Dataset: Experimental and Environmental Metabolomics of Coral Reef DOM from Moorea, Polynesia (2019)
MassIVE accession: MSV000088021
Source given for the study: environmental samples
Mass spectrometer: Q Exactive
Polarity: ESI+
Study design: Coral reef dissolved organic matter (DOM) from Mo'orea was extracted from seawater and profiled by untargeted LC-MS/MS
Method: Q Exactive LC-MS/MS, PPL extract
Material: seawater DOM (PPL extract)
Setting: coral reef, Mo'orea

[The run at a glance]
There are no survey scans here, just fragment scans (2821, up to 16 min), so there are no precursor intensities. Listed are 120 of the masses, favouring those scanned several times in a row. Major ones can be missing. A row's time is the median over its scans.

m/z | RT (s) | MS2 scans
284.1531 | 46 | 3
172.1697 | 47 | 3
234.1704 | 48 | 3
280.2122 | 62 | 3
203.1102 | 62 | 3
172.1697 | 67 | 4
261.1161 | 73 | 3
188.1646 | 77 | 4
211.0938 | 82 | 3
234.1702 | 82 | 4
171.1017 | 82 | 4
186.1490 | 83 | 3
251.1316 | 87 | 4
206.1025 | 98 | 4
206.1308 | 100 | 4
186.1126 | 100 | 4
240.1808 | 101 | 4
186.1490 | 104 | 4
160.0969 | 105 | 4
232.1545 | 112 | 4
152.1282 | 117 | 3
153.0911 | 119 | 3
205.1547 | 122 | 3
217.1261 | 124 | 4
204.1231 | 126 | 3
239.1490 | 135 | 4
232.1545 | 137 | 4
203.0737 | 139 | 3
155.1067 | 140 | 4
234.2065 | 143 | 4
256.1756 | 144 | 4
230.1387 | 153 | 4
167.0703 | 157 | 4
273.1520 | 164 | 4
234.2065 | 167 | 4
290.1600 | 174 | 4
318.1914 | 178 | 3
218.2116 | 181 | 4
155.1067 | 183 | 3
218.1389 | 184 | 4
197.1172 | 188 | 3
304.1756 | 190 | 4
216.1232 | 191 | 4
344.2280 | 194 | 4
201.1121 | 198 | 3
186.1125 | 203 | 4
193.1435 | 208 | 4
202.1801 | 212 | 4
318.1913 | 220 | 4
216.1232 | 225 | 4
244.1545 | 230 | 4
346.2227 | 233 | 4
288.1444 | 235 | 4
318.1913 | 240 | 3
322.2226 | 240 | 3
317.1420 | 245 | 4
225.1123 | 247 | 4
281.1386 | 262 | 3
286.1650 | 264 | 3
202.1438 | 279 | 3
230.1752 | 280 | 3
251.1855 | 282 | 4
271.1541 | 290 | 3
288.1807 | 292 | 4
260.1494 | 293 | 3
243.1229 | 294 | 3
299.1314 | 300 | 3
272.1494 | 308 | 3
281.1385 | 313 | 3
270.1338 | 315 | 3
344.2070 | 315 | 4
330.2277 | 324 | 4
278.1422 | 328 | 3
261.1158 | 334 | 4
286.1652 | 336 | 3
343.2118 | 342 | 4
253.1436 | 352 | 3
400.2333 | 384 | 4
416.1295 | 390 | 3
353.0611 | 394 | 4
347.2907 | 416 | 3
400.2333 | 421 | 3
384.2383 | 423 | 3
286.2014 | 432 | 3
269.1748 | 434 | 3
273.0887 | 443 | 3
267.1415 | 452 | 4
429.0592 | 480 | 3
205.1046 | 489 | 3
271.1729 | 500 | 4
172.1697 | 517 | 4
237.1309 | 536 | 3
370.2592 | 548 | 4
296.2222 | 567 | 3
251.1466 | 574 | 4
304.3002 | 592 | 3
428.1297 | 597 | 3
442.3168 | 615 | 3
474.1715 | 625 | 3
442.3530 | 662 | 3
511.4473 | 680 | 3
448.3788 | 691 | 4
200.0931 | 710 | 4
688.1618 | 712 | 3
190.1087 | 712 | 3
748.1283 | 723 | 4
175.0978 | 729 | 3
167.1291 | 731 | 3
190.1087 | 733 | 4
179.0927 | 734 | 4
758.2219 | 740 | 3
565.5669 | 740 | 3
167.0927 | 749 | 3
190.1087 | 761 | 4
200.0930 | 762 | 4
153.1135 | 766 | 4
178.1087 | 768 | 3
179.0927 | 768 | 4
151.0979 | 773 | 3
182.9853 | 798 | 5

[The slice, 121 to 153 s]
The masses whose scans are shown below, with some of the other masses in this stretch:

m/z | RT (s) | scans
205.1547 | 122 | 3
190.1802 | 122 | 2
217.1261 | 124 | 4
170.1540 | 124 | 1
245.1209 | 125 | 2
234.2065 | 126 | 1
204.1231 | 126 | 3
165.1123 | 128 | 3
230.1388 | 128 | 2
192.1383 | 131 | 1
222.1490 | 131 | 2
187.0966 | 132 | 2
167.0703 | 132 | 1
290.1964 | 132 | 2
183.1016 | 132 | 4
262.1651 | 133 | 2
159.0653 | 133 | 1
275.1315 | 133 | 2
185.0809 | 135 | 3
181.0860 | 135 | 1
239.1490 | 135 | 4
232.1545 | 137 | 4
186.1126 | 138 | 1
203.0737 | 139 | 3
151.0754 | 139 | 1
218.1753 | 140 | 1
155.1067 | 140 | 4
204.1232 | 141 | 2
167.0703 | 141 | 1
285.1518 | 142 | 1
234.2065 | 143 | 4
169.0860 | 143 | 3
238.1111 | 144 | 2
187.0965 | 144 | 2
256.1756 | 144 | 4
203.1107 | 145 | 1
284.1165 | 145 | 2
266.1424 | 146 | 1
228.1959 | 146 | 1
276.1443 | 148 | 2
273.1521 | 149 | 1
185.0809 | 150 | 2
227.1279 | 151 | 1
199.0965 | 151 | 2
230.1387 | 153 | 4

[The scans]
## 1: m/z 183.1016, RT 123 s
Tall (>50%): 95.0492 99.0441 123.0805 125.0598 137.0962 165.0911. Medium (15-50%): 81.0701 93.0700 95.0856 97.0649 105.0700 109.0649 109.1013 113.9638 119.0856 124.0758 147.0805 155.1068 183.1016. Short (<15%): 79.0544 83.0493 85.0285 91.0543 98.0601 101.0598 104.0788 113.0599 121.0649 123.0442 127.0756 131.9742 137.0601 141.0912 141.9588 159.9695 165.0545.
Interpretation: The ion is C10H15O3+.
Peaks:
183.1016 precursor
165.0911 C10H13O2+ (H2O lost)
155.1068 C9H15O2+ (CO lost)
147.0805 C10H11O+ (2 H2O lost)
141.0912 C8H13O2+ (C2H2O lost)
137.0962 C9H13O+ (CH2O2 lost)
137.0601 C8H9O2+ (C2H6O lost)
127.0756 C7H11O2+ (C3H4O lost)
125.0598 C7H9O2+ (C3H6O lost)
123.0442 C7H7O2+ (C3H8O lost)
121.0649 C8H9O+ (C2H6O2 lost)
119.0856 C9H11+ (CH2O2 + H2O lost)
113.0599 C6H9O2+ (C4H6O lost)
109.1013 C8H13+ (C2H2O3 lost)
109.0649 C7H9O+ (C3H6O2 lost)
105.0700 C8H9+ (C2H6O3 lost)
101.0598 C5H9O2+ (C5H6O lost)
99.0441 C5H7O2+ (C5H8O lost)
97.0649 C6H9O+ (C4H6O2 lost)
95.0856 C7H11+ (C3H4O3 lost)
95.0492 C6H7O+ (C4H8O2 lost)
93.0700 C7H9+ (C3H6O3 lost)
91.0543 C7H7+ (C3H8O3 lost)
85.0285 C4H5O2+ (C6H10O lost)
83.0493 C5H7O+
81.0701 C6H9+
79.0544 C6H7+

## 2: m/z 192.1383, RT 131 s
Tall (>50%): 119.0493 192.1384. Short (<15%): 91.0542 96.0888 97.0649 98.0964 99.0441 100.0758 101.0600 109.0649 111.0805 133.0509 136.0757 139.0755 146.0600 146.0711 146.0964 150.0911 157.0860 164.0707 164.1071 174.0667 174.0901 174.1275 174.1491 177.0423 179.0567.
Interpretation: The ion is C12H18NO+. Likely class: Benzene and substituted derivatives.
Peaks:
192.1384 precursor
119.0493 C8H7O+ (C4H11N lost)
100.0758 C5H10NO+ (C7H8 lost)

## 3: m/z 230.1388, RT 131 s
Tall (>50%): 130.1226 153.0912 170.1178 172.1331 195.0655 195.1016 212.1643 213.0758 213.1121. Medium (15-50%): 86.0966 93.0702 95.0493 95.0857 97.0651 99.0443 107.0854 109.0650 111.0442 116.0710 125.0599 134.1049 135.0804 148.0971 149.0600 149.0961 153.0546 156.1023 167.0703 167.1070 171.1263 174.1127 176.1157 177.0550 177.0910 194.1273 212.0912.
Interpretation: The ion is C11H20NO4+.
Peaks:
213.1121 C11H17O4+ (NH3 lost)
195.1016 C11H15O3+ (H2O + NH3 lost)
177.0910 C11H13O2+ (2 H2O + NH3 lost)
174.1127 C8H16NO3+ (C3H4O lost)
172.1331 C9H18NO2+ (C2H2O2 lost)
170.1178 C9H16NO2+ (C2H4O2 lost)
167.1070 C10H15O2+ (CH5NO2 lost)
167.0703 C9H11O3+
156.1023 C8H14NO2+ (C3H6O2 lost)
153.0912 C9H13O2+ (C2H7NO2 lost)
153.0546 C8H9O3+
149.0600 C9H9O2+
125.0599 C7H9O2+
111.0442 C6H7O2+
109.0650 C7H9O+
107.0854 C8H11+
99.0443 C5H7O2+
97.0651 C6H9O+
95.0857 C7H11+
95.0493 C6H7O+
93.0702 C7H9+

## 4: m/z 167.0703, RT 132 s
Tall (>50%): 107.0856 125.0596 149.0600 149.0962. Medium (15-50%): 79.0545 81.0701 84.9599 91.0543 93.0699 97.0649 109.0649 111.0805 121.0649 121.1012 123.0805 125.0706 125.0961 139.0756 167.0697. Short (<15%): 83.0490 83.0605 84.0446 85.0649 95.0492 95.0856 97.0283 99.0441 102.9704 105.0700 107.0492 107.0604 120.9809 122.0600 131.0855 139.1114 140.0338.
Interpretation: The ion is C9H11O3+.
Peaks:
167.0697 precursor
149.0600 C9H9O2+ (H2O lost)
139.0756 C8H11O2+ (CO lost)
125.0596 C7H9O2+ (C2H2O lost)
121.0649 C8H9O+ (CH2O2 lost)
111.0805 C7H11O+ (C2O2 lost)
109.0649 C7H9O+ (C2H2O2 lost)
107.0492 C7H7O+ (C2H4O2 lost)
105.0700 C8H9+ (CH2O3 lost)
99.0441 C5H7O2+ (C4H4O lost)
97.0649 C6H9O+ (C3H2O2 lost)
97.0283 C5H5O2+ (C4H6O lost)
95.0856 C7H11+ (C2O3 lost)
95.0492 C6H7O+ (C3H4O2 lost)
93.0699 C7H9+ (C2H2O3 lost)
91.0543 C7H7+ (C2H4O3 lost)
85.0649 C5H9O+ (C4H2O2 lost)
81.0701 C6H9+ (C3H2O3 lost)
79.0545 C6H7+ (C3H4O3 lost)

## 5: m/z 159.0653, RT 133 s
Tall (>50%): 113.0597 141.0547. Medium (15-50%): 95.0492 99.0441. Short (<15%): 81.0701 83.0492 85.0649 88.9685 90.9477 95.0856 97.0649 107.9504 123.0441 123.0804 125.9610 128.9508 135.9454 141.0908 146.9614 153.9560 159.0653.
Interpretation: C7H11O4+; most likely C7H10O4 as [M+H]+. No structure assigned.
Peaks:
159.0653 precursor
141.0547 C7H9O3+ (H2O lost)
123.0441 C7H7O2+ (2 H2O lost)
113.0597 C6H9O2+ (CH2O2 lost)
99.0441 C5H7O2+ (C2H4O2 lost)
97.0649 C6H9O+ (CH2O3 lost)
95.0492 C6H7O+ (CH2O2 + H2O lost)

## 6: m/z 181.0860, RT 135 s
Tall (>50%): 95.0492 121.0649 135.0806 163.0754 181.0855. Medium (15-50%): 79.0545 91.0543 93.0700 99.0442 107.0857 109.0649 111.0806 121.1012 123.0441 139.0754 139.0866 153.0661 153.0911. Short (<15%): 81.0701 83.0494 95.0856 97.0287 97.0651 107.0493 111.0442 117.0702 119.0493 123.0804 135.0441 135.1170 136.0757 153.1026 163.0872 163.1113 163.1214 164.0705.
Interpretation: The ion is C10H13O3+.
Peaks:
181.0855 precursor
163.0754 C10H11O2+ (H2O lost)
153.0911 C9H13O2+ (CO lost)
139.0754 C8H11O2+ (C2H2O lost)
135.0441 C8H7O2+ (C2H6O lost)
123.0441 C7H7O2+ (C3H6O lost)
121.0649 C8H9O+ (C2H4O2 lost)
119.0493 C8H7O+ (C2H6O2 lost)
117.0702 C9H9+ (CH2O2 + H2O lost)
111.0806 C7H11O+ (C3H2O2 lost)
111.0442 C6H7O2+ (C4H6O lost)
109.0649 C7H9O+ (C3H4O2 lost)
107.0857 C8H11+ (C2H2O3 lost)
107.0493 C7H7O+ (C3H6O2 lost)
99.0442 C5H7O2+ (C5H6O lost)
97.0651 C6H9O+ (C4H4O2 lost)
97.0287 C5H5O2+ (C5H8O lost)
95.0856 C7H11+ (C3H2O3 lost)
95.0492 C6H7O+ (C4H6O2 lost)
93.0700 C7H9+ (C3H4O3 lost)
91.0543 C7H7+ (C3H6O3 lost)
83.0494 C5H7O+ (C5H6O2 lost)
81.0701 C6H9+
79.0545 C6H7+

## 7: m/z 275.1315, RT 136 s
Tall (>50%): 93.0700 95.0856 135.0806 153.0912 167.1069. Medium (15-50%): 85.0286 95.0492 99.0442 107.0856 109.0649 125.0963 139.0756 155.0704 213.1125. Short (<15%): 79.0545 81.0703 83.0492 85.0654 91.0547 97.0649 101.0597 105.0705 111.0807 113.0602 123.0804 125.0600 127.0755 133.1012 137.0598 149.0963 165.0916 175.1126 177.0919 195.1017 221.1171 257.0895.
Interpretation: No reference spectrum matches. Ranked ion formulas (unconfirmed): C13H23O4S+ 0.86. Top candidate: [M+H]+ of C13H22O4S. If C13H23O4S+: fragments: 221.1171 C13H17O3+, 213.1125 C11H17O4+, 195.1017 C11H15O3+, 177.0919 C11H13O2+, 175.1126 C12H15O+, 167.1069 C10H15O2+, 165.0916 C10H13O2+, 155.0704 C8H11O3+, 153.0912 C9H13O2+, 139.0756 C8H11O2+, 137.0598 C8H9O2+, 127.0755 C7H11O2+, 125.0963 C8H13O+, 125.0600 C7H9O2+, 113.0602 C6H9O2+, 111.0807 C7H11O+, 109.0649 C7H9O+, 107.0856 C8H11+, 105.0705 C8H9+, 101.0597 C5H9O2+, 99.0442 C5H7O2+, 97.0649 C6H9O+, 95.0856 C7H11+, 95.0492 C6H7O+, 93.0700 C7H9+, 91.0547 C7H7+, 85.0654 C5H9O+, 85.0286 C4H5O2+, 83.0492 C5H7O+, 81.0703 C6H9+, 79.0545 C6H7+.

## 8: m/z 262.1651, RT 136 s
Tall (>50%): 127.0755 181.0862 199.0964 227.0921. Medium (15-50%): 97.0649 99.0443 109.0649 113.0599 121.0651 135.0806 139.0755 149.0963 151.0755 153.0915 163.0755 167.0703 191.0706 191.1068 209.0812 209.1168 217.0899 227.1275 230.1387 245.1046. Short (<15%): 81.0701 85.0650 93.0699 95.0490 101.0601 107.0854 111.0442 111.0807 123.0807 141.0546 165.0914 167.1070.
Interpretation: The ion is C12H24NO5+.
Peaks:
230.1387 C11H20NO4+ (CH4O lost)
227.1275 C12H19O4+ (H2O + NH3 lost)
209.1168 C12H17O3+ (2 H2O + NH3 lost)
199.0964 C10H15O4+
191.1068 C12H15O2+
181.0862 C10H13O3+
167.1070 C10H15O2+
167.0703 C9H11O3+
165.0914 C10H13O2+
163.0755 C10H11O2+
153.0915 C9H13O2+
151.0755 C9H11O2+
141.0546 C7H9O3+
139.0755 C8H11O2+
127.0755 C7H11O2+
121.0651 C8H9O+
113.0599 C6H9O2+
111.0807 C7H11O+
111.0442 C6H7O2+
109.0649 C7H9O+
107.0854 C8H11+
101.0601 C5H9O2+
99.0443 C5H7O2+
97.0649 C6H9O+
95.0490 C6H7O+
93.0699 C7H9+
85.0650 C5H9O+
81.0701 C6H9+

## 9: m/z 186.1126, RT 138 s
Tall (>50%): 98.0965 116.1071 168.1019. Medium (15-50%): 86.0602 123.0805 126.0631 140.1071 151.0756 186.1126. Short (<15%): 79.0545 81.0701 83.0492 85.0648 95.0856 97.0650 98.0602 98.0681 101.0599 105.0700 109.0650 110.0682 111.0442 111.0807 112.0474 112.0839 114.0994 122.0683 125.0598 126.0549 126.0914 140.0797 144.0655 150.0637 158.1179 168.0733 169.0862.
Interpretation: The ion is C9H16NO3+.
Peaks:
186.1126 precursor
169.0862 C9H13O3+ (NH3 lost)
168.1019 C9H14NO2+ (H2O lost)
158.1179 C8H16NO2+ (CO lost)
151.0756 C9H11O2+ (H2O + NH3 lost)
140.1071 C8H14NO+ (CH2O2 lost)
126.0914 C7H12NO+ (C2H4O2 lost)
126.0549 C6H8NO2+ (C3H8O lost)
125.0598 C7H9O2+ (C2H7NO lost)
116.1071 C6H14NO+ (C3H2O2 lost)
109.0650 C7H9O+ (C2H7NO2 lost)
105.0700 C8H9+
101.0599 C5H9O2+ (C4H7NO lost)
98.0965 C6H12N+ (C3H4O3 lost)
86.0602 C4H8NO+
81.0701 C6H9+
79.0545 C6H7+

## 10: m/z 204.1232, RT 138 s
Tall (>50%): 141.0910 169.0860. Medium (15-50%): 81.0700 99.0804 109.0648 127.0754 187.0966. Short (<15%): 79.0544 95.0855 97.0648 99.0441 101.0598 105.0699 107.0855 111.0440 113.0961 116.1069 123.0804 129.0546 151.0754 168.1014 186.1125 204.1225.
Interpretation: C9H18NO4+; most likely C9H14O4 as [M+NH4]+. No structure assigned.
Peaks:
204.1225 precursor
187.0966 C9H15O4+ (NH3 lost)
169.0860 C9H13O3+ (H2O + NH3 lost)
151.0754 C9H11O2+ (2 H2O + NH3 lost)
141.0910 C8H13O2+ (CH5NO2 lost)
127.0754 C7H11O2+ (C2H7NO2 lost)
109.0648 C7H9O+
99.0804 C6H11O+
95.0855 C7H11+
81.0700 C6H9+

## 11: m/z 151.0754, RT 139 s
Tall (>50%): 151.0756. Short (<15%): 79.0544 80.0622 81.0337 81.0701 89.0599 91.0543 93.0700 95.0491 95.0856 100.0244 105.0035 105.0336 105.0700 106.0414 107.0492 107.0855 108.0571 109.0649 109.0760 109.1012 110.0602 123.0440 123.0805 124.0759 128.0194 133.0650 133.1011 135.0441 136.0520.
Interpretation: The ion is C9H11O2+.
Peaks:
151.0756 precursor
136.0520 C8H8O2+•
135.0441 C8H7O2+ (CH4 lost)
133.0650 C9H9O+ (H2O lost)
123.0440 C7H7O2+ (C2H4 lost)
109.0649 C7H9O+ (C2H2O lost)
108.0571 C7H8O+•
107.0855 C8H11+ (CO2 lost)
107.0492 C7H7O+ (C2H4O lost)
105.0700 C8H9+ (CH2O2 lost)
105.0336 C7H5O+ (C2H6O lost)
95.0856 C7H11+ (C2O2 lost)
95.0491 C6H7O+ (C3H4O lost)
93.0700 C7H9+ (C2H2O2 lost)
91.0543 C7H7+ (C2H4O2 lost)
81.0701 C6H9+ (C3H2O2 lost)
81.0337 C5H5O+ (C4H6O lost)
79.0544 C6H7+ (C3H4O2 lost)

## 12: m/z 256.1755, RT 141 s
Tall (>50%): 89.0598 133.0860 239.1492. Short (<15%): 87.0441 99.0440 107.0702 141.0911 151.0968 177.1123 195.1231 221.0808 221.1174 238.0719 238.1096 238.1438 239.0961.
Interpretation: pentaethylene glycol, OCCOCCOCCOCCOCCO; C10H22O6, [M+NH4]+. No standard was run. Likely class: Organooxygen compounds.
Peaks:
239.1492 C10H23O6+ (NH3 lost)
195.1231 C8H19O5+ (*OCCOCCOCCOCCO)
177.1123 C8H17O4+ (*CCOCCOCCOCCO)
151.0968 C6H15O4+ (*OCCOCCOCCO)
89.0598 C4H9O2+ (*CCOCCO)
Ranked candidates for C10H22O6 [M+NH4]+:
pentaethylene glycol, OCCOCCOCCOCCOCCO: 0.91
something else: 0.09

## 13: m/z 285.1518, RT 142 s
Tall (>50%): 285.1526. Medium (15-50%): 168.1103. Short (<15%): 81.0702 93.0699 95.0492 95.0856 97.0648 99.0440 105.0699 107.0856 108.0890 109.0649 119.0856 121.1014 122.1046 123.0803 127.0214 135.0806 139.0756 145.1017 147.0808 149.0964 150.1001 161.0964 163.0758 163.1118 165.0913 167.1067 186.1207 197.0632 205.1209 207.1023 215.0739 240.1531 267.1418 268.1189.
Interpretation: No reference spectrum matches. No confident formula. Mass differences fit H2O to 267.1418. Small ions: 167.1067 C10H15O2+, 165.0913 C10H13O2+, 163.1118 C11H15O+, 139.0756 C8H11O2+, 119.0856 C9H11+, 109.0649 C7H9O+, 107.0856 C8H11+, 105.0699 C8H9+, 99.0440 C5H7O2+, 97.0648 C6H9O+, 95.0856 C7H11+, 95.0492 C6H7O+, 93.0699 C7H9+, 81.0702 C6H9+.

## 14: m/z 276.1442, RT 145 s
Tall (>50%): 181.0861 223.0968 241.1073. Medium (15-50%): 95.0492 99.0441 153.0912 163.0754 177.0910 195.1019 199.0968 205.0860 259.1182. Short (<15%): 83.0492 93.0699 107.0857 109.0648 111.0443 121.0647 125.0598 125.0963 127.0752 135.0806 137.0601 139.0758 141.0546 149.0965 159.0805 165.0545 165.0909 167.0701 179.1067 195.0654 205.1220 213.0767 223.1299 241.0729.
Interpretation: The ion is C12H22NO6+.
Peaks:
259.1182 C12H19O6+ (NH3 lost)
241.1073 C12H17O5+ (H2O + NH3 lost)
223.0968 C12H15O4+ (2 H2O + NH3 lost)
213.0767 C10H13O5+
205.0860 C12H13O3+
199.0968 C10H15O4+ (C2H7NO2 lost)
195.1019 C11H15O3+
195.0654 C10H11O4+
181.0861 C10H13O3+
179.1067 C11H15O2+
177.0910 C11H13O2+
167.0701 C9H11O3+
165.0909 C10H13O2+
165.0545 C9H9O3+
163.0754 C10H11O2+
159.0805 C11H11O+
153.0912 C9H13O2+
141.0546 C7H9O3+
139.0758 C8H11O2+
137.0601 C8H9O2+
127.0752 C7H11O2+
125.0963 C8H13O+
125.0598 C7H9O2+
121.0647 C8H9O+
111.0443 C6H7O2+
109.0648 C7H9O+
107.0857 C8H11+
99.0441 C5H7O2+
95.0492 C6H7O+
93.0699 C7H9+
83.0492 C5H7O+

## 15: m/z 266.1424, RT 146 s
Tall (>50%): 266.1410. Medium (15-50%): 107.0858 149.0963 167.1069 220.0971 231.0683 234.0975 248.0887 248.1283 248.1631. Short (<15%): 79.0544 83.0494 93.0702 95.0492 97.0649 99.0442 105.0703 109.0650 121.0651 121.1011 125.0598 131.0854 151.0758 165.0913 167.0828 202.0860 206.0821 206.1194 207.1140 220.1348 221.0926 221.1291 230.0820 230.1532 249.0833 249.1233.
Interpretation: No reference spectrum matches. No confident formula. Small ions: 131.0854 C10H11+, 107.0858 C8H11+, 105.0703 C8H9+, 93.0702 C7H9+, 79.0544 C6H7+.

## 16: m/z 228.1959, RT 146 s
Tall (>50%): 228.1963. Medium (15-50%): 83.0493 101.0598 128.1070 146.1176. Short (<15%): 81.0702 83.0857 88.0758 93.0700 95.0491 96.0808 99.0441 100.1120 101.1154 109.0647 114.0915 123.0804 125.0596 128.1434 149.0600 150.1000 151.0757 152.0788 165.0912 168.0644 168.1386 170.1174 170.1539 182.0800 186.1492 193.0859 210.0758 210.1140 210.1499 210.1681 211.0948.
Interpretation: The ion is C13H26NO2+.
Peaks:
228.1963 precursor
186.1492 C10H20NO2+ (C3H6 lost)
170.1539 C10H20NO+ (C3H6O lost)
170.1174 C9H16NO2+ (C4H10 lost)
168.1386 C10H18NO+ (C3H8O lost)
146.1176 C7H16NO2+ (C6H10 lost)
128.1434 C8H18N+
128.1070 C7H14NO+
125.0596 C7H9O2+
114.0915 C6H12NO+
109.0647 C7H9O+
101.0598 C5H9O2+
100.1120 C6H14N+
99.0441 C5H7O2+
96.0808 C6H10N+
95.0491 C6H7O+
93.0700 C7H9+
88.0758 C4H10NO+
83.0857 C6H11+
83.0493 C5H7O+
81.0702 C6H9+

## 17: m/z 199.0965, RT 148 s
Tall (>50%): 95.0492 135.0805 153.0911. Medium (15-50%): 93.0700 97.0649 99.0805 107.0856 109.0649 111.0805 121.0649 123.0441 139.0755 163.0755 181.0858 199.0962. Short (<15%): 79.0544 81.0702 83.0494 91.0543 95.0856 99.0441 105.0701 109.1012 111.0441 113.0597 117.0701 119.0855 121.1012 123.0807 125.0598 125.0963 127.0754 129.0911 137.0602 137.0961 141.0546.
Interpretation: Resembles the [M+H]+ spectrum of Hydroxyphenyllactic acid (O=C(O)C(O)Cc1ccc(O)cc1, m/z 183.0652); the precursor differs by +CH4. Likely C10H14O4, observed as [M+H]+. The formula is firmer than the structure.
Peaks:
199.0962 precursor
181.0858 C10H13O3+ (H2O lost)
163.0755 C10H11O2+ (2 H2O lost)
153.0911 C9H13O2+ (CH2O2 lost)
139.0755 C8H11O2+ (C2H4O2 lost)
137.0961 C9H13O+ (CH2O3 lost)
137.0602 C8H9O2+ (C2H6O2 lost)
129.0911 C7H13O2+ (C3H2O2 lost)
125.0963 C8H13O+ (C2H2O3 lost)
123.0441 C7H7O2+ (C3H8O2 lost)
121.0649 C8H9O+ (C2H6O3 lost)
113.0597 C6H9O2+ (C4H6O2 lost)
111.0805 C7H11O+ (C3H4O3 lost)
109.1012 C8H13+ (C2H2O4 lost)
109.0649 C7H9O+ (C3H6O3 lost)
107.0856 C8H11+ (C2H4O4 lost)
97.0649 C6H9O+
95.0856 C7H11+
95.0492 C6H7O+
93.0700 C7H9+
91.0543 C7H7+
81.0702 C6H9+
79.0544 C6H7+

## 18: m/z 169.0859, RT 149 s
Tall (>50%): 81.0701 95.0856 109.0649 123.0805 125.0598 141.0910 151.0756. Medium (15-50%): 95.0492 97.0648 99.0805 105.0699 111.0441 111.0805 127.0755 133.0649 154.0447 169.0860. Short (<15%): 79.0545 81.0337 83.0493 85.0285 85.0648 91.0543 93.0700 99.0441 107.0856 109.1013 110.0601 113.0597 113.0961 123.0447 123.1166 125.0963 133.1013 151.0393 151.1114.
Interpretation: The ion is C9H13O3+.
Peaks:
169.0860 precursor
151.0756 C9H11O2+ (H2O lost)
141.0910 C8H13O2+ (CO lost)
133.0649 C9H9O+ (2 H2O lost)
127.0755 C7H11O2+ (C2H2O lost)
125.0598 C7H9O2+ (C2H4O lost)
113.0597 C6H9O2+ (C3H4O lost)
111.0805 C7H11O+ (C2H2O2 lost)
111.0441 C6H7O2+ (C3H6O lost)
109.0649 C7H9O+ (C2H4O2 lost)
107.0856 C8H11+ (CH2O3 lost)
105.0699 C8H9+ (CH2O2 + H2O lost)
99.0805 C6H11O+ (C3H2O2 lost)
99.0441 C5H7O2+ (C4H6O lost)
97.0648 C6H9O+ (C3H4O2 lost)
95.0856 C7H11+ (C2H2O3 lost)
95.0492 C6H7O+ (C3H6O2 lost)
93.0700 C7H9+ (C2H4O3 lost)
91.0543 C7H7+ (C2H6O3 lost)
83.0493 C5H7O+ (C4H6O2 lost)
81.0701 C6H9+ (C3H4O3 lost)
81.0337 C5H5O+ (C4H8O2 lost)
79.0545 C6H7+ (C3H6O3 lost)

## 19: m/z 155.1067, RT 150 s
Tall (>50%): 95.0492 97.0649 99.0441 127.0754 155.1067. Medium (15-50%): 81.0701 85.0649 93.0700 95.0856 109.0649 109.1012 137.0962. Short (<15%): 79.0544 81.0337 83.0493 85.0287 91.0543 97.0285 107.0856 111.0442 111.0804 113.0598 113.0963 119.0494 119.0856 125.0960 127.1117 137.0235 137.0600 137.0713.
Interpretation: The ion is C9H15O2+. Possibly formed in the source.
Peaks:
155.1067 precursor
137.0962 C9H13O+ (H2O lost)
127.0754 C7H11O2+ (C2H4 lost)
119.0856 C9H11+ (2 H2O lost)
113.0598 C6H9O2+ (C3H6 lost)
109.1012 C8H13+ (CH2O2 lost)
109.0649 C7H9O+ (C2H6O lost)
107.0856 C8H11+ (CH4O2 lost)
99.0441 C5H7O2+ (C4H8 lost)
97.0649 C6H9O+ (C3H6O lost)
95.0856 C7H11+ (C2H4O2 lost)
95.0492 C6H7O+ (C3H8O lost)
93.0700 C7H9+ (C2H6O2 lost)
91.0543 C7H7+
85.0649 C5H9O+ (C4H6O lost)
81.0701 C6H9+ (C3H6O2 lost)
79.0544 C6H7+ (C3H8O2 lost)

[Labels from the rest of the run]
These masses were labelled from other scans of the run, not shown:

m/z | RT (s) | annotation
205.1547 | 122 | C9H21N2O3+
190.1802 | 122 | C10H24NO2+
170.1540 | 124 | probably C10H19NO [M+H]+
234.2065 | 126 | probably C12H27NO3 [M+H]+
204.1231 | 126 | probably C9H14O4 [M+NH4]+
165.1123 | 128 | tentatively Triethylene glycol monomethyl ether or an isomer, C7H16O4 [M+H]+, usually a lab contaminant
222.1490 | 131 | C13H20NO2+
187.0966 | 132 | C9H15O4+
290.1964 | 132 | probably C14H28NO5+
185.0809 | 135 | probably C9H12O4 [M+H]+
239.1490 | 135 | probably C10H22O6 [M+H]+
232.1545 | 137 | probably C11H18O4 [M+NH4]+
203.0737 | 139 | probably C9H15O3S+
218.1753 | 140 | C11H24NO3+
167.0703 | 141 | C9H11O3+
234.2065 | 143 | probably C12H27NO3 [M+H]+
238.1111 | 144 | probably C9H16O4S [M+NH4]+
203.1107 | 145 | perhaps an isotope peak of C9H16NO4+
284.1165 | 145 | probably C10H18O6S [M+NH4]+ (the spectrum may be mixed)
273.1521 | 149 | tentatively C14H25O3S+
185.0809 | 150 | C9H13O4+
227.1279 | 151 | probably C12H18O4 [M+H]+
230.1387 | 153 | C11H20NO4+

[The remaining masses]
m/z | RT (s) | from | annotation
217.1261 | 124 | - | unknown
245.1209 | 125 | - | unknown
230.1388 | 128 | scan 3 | C11H20NO4+
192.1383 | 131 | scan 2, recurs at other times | C12H18NO+ (perhaps background, or a peak's tail)
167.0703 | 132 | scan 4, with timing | probably [M+H-H2O]+ of the molecule that gives 185.0809 (C9H12O4)
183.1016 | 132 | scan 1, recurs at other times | C10H15O3+ (perhaps background, or a peak's tail)
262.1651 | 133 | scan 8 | C12H24NO5+
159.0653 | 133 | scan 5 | probably C7H10O4 [M+H]+
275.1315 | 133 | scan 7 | unknown
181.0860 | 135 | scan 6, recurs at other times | C10H13O3+ (perhaps background, or a peak's tail)
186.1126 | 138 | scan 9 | C9H16NO3+
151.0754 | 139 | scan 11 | C9H11O2+
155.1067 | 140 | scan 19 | C9H15O2+
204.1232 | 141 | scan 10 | probably C9H14O4 [M+NH4]+
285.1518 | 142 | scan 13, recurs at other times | unknown (perhaps background, or a peak's tail)
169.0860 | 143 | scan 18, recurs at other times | C9H13O3+ (perhaps background, or a peak's tail)
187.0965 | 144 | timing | probably [M+H]+ of the molecule that gives 204.1232 (C9H14O4)
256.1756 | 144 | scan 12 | pentaethylene glycol, C10H22O6 [M+NH4]+, usually a lab contaminant
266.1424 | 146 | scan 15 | unknown
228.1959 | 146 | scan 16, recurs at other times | C13H26NO2+ (perhaps background, or a peak's tail)
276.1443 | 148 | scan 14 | C12H22NO6+
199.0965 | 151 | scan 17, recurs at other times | probably C10H14O4 [M+H]+ (perhaps background, or a peak's tail)

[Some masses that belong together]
- At 135 s, 2 masses probably come from one molecule, C9H12O4: 185.0809 [M+H]+ and 167.0703 [M+H-H2O]+.
- At 141 s, 2 masses probably come from one molecule, C9H14O4: 204.1232 [M+NH4]+ and 187.0965 [M+H]+.